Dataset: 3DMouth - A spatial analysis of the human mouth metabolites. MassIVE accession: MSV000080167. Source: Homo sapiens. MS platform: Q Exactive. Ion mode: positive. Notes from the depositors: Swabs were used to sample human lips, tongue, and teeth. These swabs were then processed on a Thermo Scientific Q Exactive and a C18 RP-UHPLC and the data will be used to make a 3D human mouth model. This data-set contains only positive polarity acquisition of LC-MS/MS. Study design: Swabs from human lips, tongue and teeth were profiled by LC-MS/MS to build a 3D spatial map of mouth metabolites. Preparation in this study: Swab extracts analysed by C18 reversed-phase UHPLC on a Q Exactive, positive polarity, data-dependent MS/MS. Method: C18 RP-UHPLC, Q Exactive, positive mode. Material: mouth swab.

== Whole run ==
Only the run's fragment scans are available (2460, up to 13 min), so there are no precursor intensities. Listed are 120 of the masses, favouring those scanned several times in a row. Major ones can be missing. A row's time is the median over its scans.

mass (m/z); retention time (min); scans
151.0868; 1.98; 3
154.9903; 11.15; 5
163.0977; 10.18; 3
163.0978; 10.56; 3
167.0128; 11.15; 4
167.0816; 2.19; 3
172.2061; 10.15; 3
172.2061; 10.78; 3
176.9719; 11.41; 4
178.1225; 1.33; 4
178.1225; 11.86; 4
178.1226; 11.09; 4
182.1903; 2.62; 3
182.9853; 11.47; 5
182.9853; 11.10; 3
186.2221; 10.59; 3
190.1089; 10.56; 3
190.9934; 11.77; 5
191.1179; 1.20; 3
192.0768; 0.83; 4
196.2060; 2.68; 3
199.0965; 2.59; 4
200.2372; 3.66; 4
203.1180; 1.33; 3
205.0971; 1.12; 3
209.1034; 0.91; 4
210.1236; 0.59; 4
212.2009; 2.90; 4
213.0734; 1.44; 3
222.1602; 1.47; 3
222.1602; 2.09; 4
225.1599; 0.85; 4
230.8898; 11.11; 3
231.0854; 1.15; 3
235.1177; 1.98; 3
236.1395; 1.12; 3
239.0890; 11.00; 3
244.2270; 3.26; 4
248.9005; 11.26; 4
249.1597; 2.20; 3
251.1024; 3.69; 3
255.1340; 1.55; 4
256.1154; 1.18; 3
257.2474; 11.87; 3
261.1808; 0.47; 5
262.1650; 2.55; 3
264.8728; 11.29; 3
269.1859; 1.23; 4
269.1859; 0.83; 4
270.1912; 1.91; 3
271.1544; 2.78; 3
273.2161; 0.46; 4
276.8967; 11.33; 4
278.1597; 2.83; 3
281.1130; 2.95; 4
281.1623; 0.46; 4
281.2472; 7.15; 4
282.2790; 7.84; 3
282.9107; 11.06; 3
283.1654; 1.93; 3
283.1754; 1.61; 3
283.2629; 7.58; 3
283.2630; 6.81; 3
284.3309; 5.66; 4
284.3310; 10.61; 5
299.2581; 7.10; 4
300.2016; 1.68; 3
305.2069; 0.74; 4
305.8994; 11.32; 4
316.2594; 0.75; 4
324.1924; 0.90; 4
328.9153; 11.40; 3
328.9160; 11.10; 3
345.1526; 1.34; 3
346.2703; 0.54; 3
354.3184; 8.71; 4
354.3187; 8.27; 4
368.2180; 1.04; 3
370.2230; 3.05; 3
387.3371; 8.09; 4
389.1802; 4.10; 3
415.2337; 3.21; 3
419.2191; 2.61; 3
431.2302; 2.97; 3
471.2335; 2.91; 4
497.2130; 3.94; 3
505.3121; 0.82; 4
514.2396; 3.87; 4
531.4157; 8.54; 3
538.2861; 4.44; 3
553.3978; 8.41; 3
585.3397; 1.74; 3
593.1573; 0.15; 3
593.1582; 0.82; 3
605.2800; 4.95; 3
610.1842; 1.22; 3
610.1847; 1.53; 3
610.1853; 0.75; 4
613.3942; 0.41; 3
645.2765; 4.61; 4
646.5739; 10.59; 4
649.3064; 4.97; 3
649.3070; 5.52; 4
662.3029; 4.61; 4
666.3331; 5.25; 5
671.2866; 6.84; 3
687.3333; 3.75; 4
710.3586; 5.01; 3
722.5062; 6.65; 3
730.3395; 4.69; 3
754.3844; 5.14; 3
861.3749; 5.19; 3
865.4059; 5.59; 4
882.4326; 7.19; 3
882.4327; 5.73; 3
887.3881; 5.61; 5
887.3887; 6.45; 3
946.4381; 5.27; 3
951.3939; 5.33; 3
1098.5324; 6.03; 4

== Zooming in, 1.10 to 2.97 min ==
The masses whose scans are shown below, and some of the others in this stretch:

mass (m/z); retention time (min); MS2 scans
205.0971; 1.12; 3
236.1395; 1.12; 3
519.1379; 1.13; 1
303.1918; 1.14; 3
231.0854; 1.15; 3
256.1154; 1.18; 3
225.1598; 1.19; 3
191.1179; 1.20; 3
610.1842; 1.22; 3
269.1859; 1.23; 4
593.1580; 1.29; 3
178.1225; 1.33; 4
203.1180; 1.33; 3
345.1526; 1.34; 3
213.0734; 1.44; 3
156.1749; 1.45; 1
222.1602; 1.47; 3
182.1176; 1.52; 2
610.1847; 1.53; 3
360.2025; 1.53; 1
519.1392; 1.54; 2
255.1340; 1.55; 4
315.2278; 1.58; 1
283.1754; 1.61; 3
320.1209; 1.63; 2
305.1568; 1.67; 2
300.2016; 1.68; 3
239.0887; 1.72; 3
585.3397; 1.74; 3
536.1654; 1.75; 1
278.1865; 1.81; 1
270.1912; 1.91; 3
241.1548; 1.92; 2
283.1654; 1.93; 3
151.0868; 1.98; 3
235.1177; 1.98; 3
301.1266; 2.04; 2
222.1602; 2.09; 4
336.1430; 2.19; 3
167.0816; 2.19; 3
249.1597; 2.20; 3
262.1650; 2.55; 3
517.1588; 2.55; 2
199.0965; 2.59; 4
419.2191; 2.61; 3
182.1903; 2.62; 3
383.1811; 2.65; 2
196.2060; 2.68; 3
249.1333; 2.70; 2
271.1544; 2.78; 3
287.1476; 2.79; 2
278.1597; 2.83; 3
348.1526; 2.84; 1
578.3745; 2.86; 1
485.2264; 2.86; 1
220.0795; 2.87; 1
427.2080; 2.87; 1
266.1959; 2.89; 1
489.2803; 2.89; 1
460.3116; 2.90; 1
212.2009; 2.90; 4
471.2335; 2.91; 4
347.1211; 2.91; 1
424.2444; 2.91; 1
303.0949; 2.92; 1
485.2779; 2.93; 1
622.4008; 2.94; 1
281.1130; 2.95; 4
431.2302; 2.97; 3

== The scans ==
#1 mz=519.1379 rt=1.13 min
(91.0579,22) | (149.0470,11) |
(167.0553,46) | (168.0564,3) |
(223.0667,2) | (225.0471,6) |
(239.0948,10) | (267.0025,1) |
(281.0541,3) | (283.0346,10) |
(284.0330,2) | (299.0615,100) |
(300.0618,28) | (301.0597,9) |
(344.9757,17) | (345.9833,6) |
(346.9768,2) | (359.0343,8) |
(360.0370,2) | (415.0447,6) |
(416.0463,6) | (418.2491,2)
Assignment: Likely siloxane background ion.

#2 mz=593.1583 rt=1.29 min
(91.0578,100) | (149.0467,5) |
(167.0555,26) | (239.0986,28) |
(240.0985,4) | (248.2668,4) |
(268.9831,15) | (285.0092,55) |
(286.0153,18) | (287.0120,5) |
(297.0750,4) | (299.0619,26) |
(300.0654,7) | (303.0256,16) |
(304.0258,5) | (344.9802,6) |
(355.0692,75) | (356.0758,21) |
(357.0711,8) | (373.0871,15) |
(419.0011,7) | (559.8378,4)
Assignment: Likely siloxane background ion.

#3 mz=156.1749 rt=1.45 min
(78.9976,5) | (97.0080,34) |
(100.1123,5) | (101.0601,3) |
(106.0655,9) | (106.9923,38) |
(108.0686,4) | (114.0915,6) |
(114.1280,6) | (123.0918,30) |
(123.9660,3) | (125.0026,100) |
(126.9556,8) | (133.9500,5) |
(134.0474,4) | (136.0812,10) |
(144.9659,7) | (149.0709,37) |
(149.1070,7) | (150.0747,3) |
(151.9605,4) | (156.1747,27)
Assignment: Ion formula C10H22N+; adduct and structure open. Some main peaks are unassigned, so the spectrum may be mixed.

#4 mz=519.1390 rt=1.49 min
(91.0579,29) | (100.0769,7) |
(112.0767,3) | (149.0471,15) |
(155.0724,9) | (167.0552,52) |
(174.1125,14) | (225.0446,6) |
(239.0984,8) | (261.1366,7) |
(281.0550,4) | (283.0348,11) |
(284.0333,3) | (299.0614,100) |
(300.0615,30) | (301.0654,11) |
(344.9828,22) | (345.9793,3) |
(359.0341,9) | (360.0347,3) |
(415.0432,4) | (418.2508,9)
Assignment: Likely siloxane background ion.

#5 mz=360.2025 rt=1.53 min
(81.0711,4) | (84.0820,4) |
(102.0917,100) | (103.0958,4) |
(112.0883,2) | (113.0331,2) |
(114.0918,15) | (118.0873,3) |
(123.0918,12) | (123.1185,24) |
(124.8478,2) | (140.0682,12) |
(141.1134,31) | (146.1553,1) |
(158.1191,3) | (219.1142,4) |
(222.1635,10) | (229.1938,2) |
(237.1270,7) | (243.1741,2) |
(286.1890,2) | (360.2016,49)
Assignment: Ion C17H30NO7+, likely [M+H]+ of C17H29NO7; structure open. A better scan would help confirm this.
Assigned peaks: 102.0917: C5H12NO+ | 114.0918: C6H12NO+ | 123.1185: C9H15+ | 360.2016: C17H30NO7+ (precursor)
Candidates for C17H29NO7 [M+H]+, with the chance of each: CC1(C)CC(OC(=O)CC(CC(=O)O)C(=O)O)CC(C)(C)N1CCO (in silico), p=0.11 | none of these, p=0.89

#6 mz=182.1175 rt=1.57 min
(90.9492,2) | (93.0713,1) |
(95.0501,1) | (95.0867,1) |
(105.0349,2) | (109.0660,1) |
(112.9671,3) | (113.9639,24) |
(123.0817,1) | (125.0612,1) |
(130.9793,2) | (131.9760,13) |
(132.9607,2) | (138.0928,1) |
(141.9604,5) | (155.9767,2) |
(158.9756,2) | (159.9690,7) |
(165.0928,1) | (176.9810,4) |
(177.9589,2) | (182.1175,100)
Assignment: Tentative composition C10H16NO2+. This spectrum alone may not be enough to confirm it.

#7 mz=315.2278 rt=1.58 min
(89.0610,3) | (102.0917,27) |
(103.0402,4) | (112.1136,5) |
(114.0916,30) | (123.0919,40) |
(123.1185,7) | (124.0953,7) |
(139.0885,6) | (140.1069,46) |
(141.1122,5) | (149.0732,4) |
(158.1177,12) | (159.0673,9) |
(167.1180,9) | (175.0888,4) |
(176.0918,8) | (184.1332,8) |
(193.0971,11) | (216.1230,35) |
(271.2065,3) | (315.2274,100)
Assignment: Tentative composition C16H31N2O4+. This spectrum alone may not be enough to confirm it.
Assigned peaks: 102.0917: C5H12NO+ | 103.0402: C4H7O3+ | 112.1136: C7H14N+ | 114.0916: C6H12NO+ | 123.0919: C7H11N2+ | 123.1185: C9H15+ | 140.1069: C8H14NO+ | 158.1177: C8H16NO2+ | 167.1180: C9H15N2O+ | 176.0918: C7H14NO4+ | 184.1332: C10H18NO2+ | 216.1230: C10H18NO4+ loss of C6H13N | 315.2274: C16H31N2O4+ (precursor)

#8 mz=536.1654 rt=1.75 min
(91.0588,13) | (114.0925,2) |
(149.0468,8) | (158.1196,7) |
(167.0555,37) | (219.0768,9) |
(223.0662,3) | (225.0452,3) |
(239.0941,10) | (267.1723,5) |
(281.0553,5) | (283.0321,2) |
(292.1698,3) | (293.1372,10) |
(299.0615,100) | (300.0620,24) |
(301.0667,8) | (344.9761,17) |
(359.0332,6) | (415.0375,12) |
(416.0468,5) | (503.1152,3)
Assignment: Likely siloxane background ion.

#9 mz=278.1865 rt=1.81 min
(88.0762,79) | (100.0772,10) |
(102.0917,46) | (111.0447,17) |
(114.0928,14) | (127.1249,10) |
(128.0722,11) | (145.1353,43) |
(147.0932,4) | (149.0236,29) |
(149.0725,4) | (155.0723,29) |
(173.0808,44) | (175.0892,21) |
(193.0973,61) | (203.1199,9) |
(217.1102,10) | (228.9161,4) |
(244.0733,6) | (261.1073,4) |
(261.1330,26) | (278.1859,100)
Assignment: Candidate ion formulas, none certain: C15H24N3O2+, score 0.26. Low-mass fragments fit 145.1353 C7H17N2O+, 128.0722 C6H10NO2+, 127.1249 C7H15N2+, 114.0928 C6H12NO+, 100.0772 C5H10NO+, 88.0762 C4H10NO+.

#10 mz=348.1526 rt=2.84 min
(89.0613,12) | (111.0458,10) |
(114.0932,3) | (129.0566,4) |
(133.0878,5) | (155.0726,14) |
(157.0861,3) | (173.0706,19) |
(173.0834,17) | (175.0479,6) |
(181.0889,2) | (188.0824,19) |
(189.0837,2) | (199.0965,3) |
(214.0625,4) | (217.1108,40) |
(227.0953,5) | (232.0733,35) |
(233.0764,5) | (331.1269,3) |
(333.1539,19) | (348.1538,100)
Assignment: Low-mass fragments fit 114.0932 C6H12NO+, 111.0458 C6H7O2+, 89.0613 C4H9O2+. Possible markers: 89.0613 (polyethylene glycol unit).

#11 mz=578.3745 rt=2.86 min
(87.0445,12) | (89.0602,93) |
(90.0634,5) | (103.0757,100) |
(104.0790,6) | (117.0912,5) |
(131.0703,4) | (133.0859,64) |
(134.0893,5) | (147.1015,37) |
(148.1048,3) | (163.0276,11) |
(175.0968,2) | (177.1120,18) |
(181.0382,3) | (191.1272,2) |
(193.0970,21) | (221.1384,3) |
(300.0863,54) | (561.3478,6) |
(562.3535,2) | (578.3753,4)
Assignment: [M+NH4]+ of C25H52O13; best candidate, uncertain: COCCOCCOCCOCCOCCOCCOCCOCCOCCOCCOCCOCCO. Class: Organooxygen compounds.
Assigned peaks: 87.0445: C4H7O2+ | 89.0602: C4H9O2+ | 103.0757: C5H11O2+ | 117.0912: C6H13O2+ | 131.0703: C6H11O3+ | 133.0859: C6H13O3+ | 147.1015: C7H15O3+ | 177.1120: C8H17O4+ | 561.3478: C25H53O13+ loss of NH3 | 578.3753: C25H56NO13+ (precursor)
Candidates for C25H52O13 [M+NH4]+, with the chance of each: COCCOCCOCCOCCOCCOCCOCCOCCOCCOCCOCCOCCO, p=0.69 | none of these, p=0.31

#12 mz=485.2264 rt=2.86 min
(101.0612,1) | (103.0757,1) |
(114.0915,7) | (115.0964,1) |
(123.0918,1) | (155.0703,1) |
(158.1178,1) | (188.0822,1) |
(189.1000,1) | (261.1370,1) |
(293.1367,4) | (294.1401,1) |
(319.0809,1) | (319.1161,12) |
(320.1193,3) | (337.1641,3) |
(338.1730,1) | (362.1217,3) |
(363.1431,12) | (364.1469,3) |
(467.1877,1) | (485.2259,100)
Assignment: Ion C25H30N6NaO3+, likely [M+Na]+ of C25H30N6O3; structure open.
Assigned peaks: 101.0612: C5H9O2+ | 103.0757: C5H11O2+ | 114.0915: C6H12NO+ | 123.0918: C7H11N2+ | 158.1178: C8H16NO2+ | 188.0822: C10H10N3O+ | 319.1161: C16H16N4NaO2+ | 338.1730: C19H25NNaO3+ | 362.1217: C17H17N5NaO3+ | 363.1431: C18H20N4NaO3+ | 485.2259: C25H30N6NaO3+ (precursor)

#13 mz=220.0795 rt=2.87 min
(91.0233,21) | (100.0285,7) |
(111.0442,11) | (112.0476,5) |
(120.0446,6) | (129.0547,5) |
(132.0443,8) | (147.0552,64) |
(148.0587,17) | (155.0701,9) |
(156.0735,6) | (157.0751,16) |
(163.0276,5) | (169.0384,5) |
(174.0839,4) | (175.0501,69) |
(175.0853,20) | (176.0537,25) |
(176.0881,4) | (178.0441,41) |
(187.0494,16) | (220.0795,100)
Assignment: Tentative composition C11H11N2O3+. The selected precursor is its M+1 isotope peak.

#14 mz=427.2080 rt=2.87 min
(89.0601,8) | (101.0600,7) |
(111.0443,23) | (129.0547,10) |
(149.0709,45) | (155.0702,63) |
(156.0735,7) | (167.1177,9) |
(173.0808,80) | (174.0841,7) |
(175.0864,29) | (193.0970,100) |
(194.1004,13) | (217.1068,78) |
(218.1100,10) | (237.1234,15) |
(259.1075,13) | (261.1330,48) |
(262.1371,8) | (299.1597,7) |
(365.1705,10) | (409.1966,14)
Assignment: Ion C20H31N2O8+, likely [M+H]+ of C20H30N2O8; structure open.
Assigned peaks: 89.0601: C4H9O2+ | 101.0600: C5H9O2+ | 111.0443: C6H7O2+ | 129.0547: C6H9O3+ | 149.0709: C8H9N2O+ | 167.1177: C9H15N2O+ | 173.0808: C8H13O4+ | 175.0864: C10H11N2O+ | 193.0970: C10H13N2O2+ | 217.1068: C10H17O5+ | 237.1234: C12H17N2O3+ | 261.1330: C12H21O6+ | 299.1597: C14H23N2O5+ | 365.1705: C18H25N2O6+ loss of C2H6O2 | 409.1966: C20H29N2O7+ loss of H2O

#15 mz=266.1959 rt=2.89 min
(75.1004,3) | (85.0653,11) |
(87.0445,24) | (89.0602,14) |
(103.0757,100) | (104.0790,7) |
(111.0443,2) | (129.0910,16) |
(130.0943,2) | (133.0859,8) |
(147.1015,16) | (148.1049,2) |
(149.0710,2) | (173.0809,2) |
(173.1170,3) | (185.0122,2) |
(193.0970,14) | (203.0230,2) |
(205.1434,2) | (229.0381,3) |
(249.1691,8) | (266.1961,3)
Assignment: Tentative composition C12H28NO5+.
Assigned peaks: 85.0653: C5H9O+ | 87.0445: C4H7O2+ | 89.0602: C4H9O2+ | 103.0757: C5H11O2+ | 129.0910: C7H13O2+ | 133.0859: C6H13O3+ | 147.1015: C7H15O3+ | 249.1691: C12H25O5+ loss of NH3 | 266.1961: C12H28NO5+ (precursor)
Candidates for C12H24O5 [M+NH4]+, with the chance of each: 3-[2-[2-[2-(2-methoxyethoxy)ethoxy]ethoxy]ethoxy]prop-1-ene, C=CCOCCOCCOCCOCCOC, p=0.28 | none of these, p=0.72

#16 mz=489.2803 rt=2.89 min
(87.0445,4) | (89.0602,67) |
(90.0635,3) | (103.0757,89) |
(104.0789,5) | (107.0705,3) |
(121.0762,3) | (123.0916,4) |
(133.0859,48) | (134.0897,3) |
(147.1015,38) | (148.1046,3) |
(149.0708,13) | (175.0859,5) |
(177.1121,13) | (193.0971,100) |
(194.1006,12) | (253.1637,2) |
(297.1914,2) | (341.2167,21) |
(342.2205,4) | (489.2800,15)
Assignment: Ion C23H41N2O9+, likely [M+H]+ of C23H40N2O9; structure open.
Assigned peaks: 89.0602: C4H9O2+ | 103.0757: C5H11O2+ | 123.0916: C7H11N2+ | 133.0859: C6H13O3+ | 147.1015: C7H15O3+ | 149.0708: C8H9N2O+ | 175.0859: C10H11N2O+ | 177.1121: C8H17O4+ | 193.0971: C10H13N2O2+ | 341.2167: C15H33O8+ | 489.2800: C23H41N2O9+ (precursor)

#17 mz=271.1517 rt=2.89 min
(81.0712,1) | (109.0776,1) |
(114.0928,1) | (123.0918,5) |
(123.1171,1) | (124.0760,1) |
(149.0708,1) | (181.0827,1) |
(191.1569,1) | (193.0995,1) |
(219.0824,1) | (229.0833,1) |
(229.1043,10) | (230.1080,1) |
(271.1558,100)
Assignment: Precursor loses C3H6 to 229.1043. Low-mass fragments fit 81.0712 C6H9+.

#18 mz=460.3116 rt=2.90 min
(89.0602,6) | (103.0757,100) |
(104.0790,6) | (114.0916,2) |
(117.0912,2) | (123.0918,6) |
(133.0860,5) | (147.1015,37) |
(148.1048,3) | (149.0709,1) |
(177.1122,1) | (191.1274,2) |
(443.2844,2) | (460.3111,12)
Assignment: [M+NH4]+ of C20H42O10; best candidate, uncertain: COCCOCCOCCOCCOCCOCCOCCOCCOCCOC. Class: Organooxygen compounds.
Assigned peaks: 89.0602: C4H9O2+ | 103.0757: C5H11O2+ | 133.0860: C6H13O3+ | 147.1015: C7H15O3+ | 460.3111: C20H46NO10+ (precursor)
Candidates for C20H42O10 [M+NH4]+, with the chance of each: COCCOCCOCCOCCOCCOCCOCCOCCOCCOC, p=0.65 | none of these, p=0.35

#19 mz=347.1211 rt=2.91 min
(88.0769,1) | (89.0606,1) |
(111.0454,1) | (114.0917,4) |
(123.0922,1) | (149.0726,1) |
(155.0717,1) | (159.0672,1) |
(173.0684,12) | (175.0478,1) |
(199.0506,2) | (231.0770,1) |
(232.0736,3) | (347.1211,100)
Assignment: Candidate ion formulas, none certain: C17H19N2O6+, score 0.11. Low-mass fragments fit 123.0922 C7H11N2+, 111.0454 C6H7O2+, 89.0606 C4H9O2+, 88.0769 C4H10NO+.

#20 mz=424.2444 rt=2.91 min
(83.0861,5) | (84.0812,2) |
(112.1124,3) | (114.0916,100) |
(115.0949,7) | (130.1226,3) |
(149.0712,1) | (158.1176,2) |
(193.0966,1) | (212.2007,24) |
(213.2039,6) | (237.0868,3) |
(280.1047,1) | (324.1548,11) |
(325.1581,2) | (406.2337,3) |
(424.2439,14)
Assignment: Tentative composition C21H34N3O6+.
Assigned peaks: 83.0861: C6H11+ | 114.0916: C6H12NO+ | 212.2007: C13H26NO+ | 324.1548: C15H22N3O5+ | 424.2439: C21H34N3O6+ (precursor)

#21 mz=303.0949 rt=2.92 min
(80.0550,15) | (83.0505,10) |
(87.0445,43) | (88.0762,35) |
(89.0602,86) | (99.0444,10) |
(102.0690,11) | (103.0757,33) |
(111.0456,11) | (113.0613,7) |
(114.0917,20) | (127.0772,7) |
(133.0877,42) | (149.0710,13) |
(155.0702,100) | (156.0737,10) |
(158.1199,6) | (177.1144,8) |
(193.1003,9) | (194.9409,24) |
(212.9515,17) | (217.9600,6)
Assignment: Low-mass fragments fit 127.0772 C7H11O2+, 113.0613 C6H9O2+, 111.0456 C6H7O2+, 89.0602 C4H9O2+, 88.0762 C4H10NO+, 87.0445 C4H7O2+, 83.0505 C5H7O+. Possible markers: 89.0602 (polyethylene glycol unit).

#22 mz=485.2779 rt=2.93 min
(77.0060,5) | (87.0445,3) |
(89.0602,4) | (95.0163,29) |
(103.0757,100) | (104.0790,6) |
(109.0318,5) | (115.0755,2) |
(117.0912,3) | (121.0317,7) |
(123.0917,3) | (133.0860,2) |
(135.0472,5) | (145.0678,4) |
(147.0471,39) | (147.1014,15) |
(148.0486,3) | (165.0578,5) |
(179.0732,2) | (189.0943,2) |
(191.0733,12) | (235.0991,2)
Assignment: Candidate ion formulas, none certain: C22H45O9S+, score 0.27.

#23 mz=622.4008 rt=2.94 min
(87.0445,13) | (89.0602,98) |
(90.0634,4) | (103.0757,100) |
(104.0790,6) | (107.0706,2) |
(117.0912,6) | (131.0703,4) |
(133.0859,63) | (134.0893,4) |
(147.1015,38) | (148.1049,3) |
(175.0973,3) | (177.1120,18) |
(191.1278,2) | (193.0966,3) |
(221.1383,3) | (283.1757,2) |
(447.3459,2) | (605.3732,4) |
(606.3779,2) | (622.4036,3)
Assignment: [M+NH4]+ of C27H56O14; best candidate, uncertain: COCCOCCOCCOCCOCCOCCOCCOCCOCCOCCOCCOCCOCCO. Class: Organooxygen compounds.
Assigned peaks: 87.0445: C4H7O2+ | 89.0602: C4H9O2+ | 103.0757: C5H11O2+ | 117.0912: C6H13O2+ | 131.0703: C6H11O3+ | 133.0859: C6H13O3+ | 147.1015: C7H15O3+ | 177.1120: C8H17O4+ | 605.3732: C27H57O14+ loss of NH3 | 622.4036: C27H60NO14+ (precursor)
Candidates for C27H56O14 [M+NH4]+, with the chance of each: COCCOCCOCCOCCOCCOCCOCCOCCOCCOCCOCCOCCOCCO, p=0.65 | none of these, p=0.35

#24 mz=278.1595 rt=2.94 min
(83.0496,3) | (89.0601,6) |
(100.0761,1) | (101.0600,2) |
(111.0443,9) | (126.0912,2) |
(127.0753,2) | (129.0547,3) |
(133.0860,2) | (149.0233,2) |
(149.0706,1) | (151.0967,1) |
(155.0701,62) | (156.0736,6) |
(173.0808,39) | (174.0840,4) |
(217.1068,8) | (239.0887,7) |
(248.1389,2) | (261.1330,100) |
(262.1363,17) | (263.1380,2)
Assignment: [M+NH4]+ of C12H20O6; best candidate, uncertain: 1,4,7,10-tetraoxacyclohexadecane-11,16-dione, O=C1CCCCC(=O)OCCOCCOCCO1.
Assigned peaks: 89.0601: C4H9O2+ | 111.0443: C6H7O2+ | 173.0808: C8H13O4+ | 217.1068: C10H17O5+ loss of C2H7NO | 261.1330: C12H21O6+ loss of NH3
Candidates for C12H20O6 [M+NH4]+, with the chance of each: 1,4,7,10-tetraoxacyclohexadecane-11,16-dione, O=C1CCCCC(=O)OCCOCCOCCO1, p=0.61 | none of these, p=0.39

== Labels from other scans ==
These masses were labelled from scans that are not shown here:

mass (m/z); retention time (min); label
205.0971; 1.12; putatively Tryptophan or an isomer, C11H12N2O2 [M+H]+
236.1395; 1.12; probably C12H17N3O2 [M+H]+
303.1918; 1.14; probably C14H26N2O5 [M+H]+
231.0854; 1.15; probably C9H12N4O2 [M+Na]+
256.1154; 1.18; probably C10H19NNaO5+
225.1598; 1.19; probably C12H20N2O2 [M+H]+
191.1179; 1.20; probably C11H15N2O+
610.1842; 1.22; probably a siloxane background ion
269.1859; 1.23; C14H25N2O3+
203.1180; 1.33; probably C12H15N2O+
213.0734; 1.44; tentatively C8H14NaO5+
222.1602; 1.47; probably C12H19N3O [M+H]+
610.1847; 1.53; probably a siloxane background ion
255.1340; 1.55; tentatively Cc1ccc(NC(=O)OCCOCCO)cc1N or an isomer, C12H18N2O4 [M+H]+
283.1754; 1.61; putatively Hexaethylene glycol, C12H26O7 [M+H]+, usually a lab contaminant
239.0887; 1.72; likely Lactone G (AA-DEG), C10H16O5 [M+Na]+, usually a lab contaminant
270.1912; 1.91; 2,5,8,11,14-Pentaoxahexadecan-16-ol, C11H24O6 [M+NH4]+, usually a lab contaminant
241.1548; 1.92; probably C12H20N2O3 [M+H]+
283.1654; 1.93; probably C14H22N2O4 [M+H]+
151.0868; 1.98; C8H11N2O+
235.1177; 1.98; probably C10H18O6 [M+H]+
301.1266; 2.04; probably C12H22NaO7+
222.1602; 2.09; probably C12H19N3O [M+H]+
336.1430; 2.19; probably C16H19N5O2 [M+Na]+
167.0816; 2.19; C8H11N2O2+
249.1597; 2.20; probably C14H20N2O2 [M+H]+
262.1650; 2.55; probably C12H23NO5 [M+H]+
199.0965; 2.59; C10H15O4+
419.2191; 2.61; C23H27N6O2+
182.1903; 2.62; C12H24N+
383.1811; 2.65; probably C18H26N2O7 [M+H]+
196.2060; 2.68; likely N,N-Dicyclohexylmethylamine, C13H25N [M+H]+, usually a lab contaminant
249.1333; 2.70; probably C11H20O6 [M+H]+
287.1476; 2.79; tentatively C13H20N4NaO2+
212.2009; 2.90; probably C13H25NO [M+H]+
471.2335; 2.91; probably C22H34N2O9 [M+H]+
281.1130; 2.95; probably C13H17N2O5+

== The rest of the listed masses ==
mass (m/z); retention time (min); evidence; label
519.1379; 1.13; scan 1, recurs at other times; probably a siloxane background ion (perhaps background, or a peak's tail)
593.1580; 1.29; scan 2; probably a siloxane background ion
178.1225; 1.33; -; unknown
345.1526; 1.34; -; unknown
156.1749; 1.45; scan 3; probably C10H22N+ (the spectrum may be mixed)
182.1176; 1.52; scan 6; tentatively C10H16NO2+
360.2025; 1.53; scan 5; probably C17H29NO7 [M+H]+
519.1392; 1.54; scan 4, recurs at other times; probably a siloxane background ion (perhaps background, or a peak's tail)
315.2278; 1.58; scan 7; tentatively C16H31N2O4+
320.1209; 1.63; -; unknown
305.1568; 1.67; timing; probably [M+Na]+ of the molecule that gives 283.1754 (putatively Hexaethylene glycol), usually a lab contaminant
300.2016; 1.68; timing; probably [M+NH4]+ of the molecule that gives 283.1754 (putatively Hexaethylene glycol), usually a lab contaminant
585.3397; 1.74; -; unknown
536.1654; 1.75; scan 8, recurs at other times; probably a siloxane background ion (perhaps background, or a peak's tail)
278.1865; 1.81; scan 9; unknown
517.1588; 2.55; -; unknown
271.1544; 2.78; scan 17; unknown
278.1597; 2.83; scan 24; tentatively 1,4,7,10-tetraoxacyclohexadecane-11,16-dione, C12H20O6 [M+NH4]+, usually a lab contaminant
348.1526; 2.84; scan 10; unknown
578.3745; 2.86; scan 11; tentatively COCCOCCOCCOCCOCCOCCOCCOCCOCCOCCOCCOCCO, C25H52O13 [M+NH4]+, usually a lab contaminant
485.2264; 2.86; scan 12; probably C25H30N6O3 [M+Na]+
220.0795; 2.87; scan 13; perhaps an isotope peak of C11H11N2O3+
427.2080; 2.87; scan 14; probably C20H30N2O8 [M+H]+
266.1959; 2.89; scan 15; tentatively C12H28NO5+, in a PEG-type series, so probably a contaminant
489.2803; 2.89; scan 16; probably C23H40N2O9 [M+H]+
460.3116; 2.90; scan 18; tentatively COCCOCCOCCOCCOCCOCCOCCOCCOCCOC, C20H42O10 [M+NH4]+, usually a lab contaminant
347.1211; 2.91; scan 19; unknown
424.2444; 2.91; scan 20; tentatively C21H34N3O6+
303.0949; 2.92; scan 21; unknown
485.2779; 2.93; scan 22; unknown
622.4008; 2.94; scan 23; tentatively COCCOCCOCCOCCOCCOCCOCCOCCOCCOCCOCCOCCOCCO, C27H56O14 [M+NH4]+, usually a lab contaminant
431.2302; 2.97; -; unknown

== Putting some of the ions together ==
- At 1.61 min, 3 masses probably come from one molecule, putatively Hexaethylene glycol (C12H26O7), usually a lab contaminant: 283.1754 [M+H]+, 305.1568 [M+Na]+ and 300.2016 [M+NH4]+.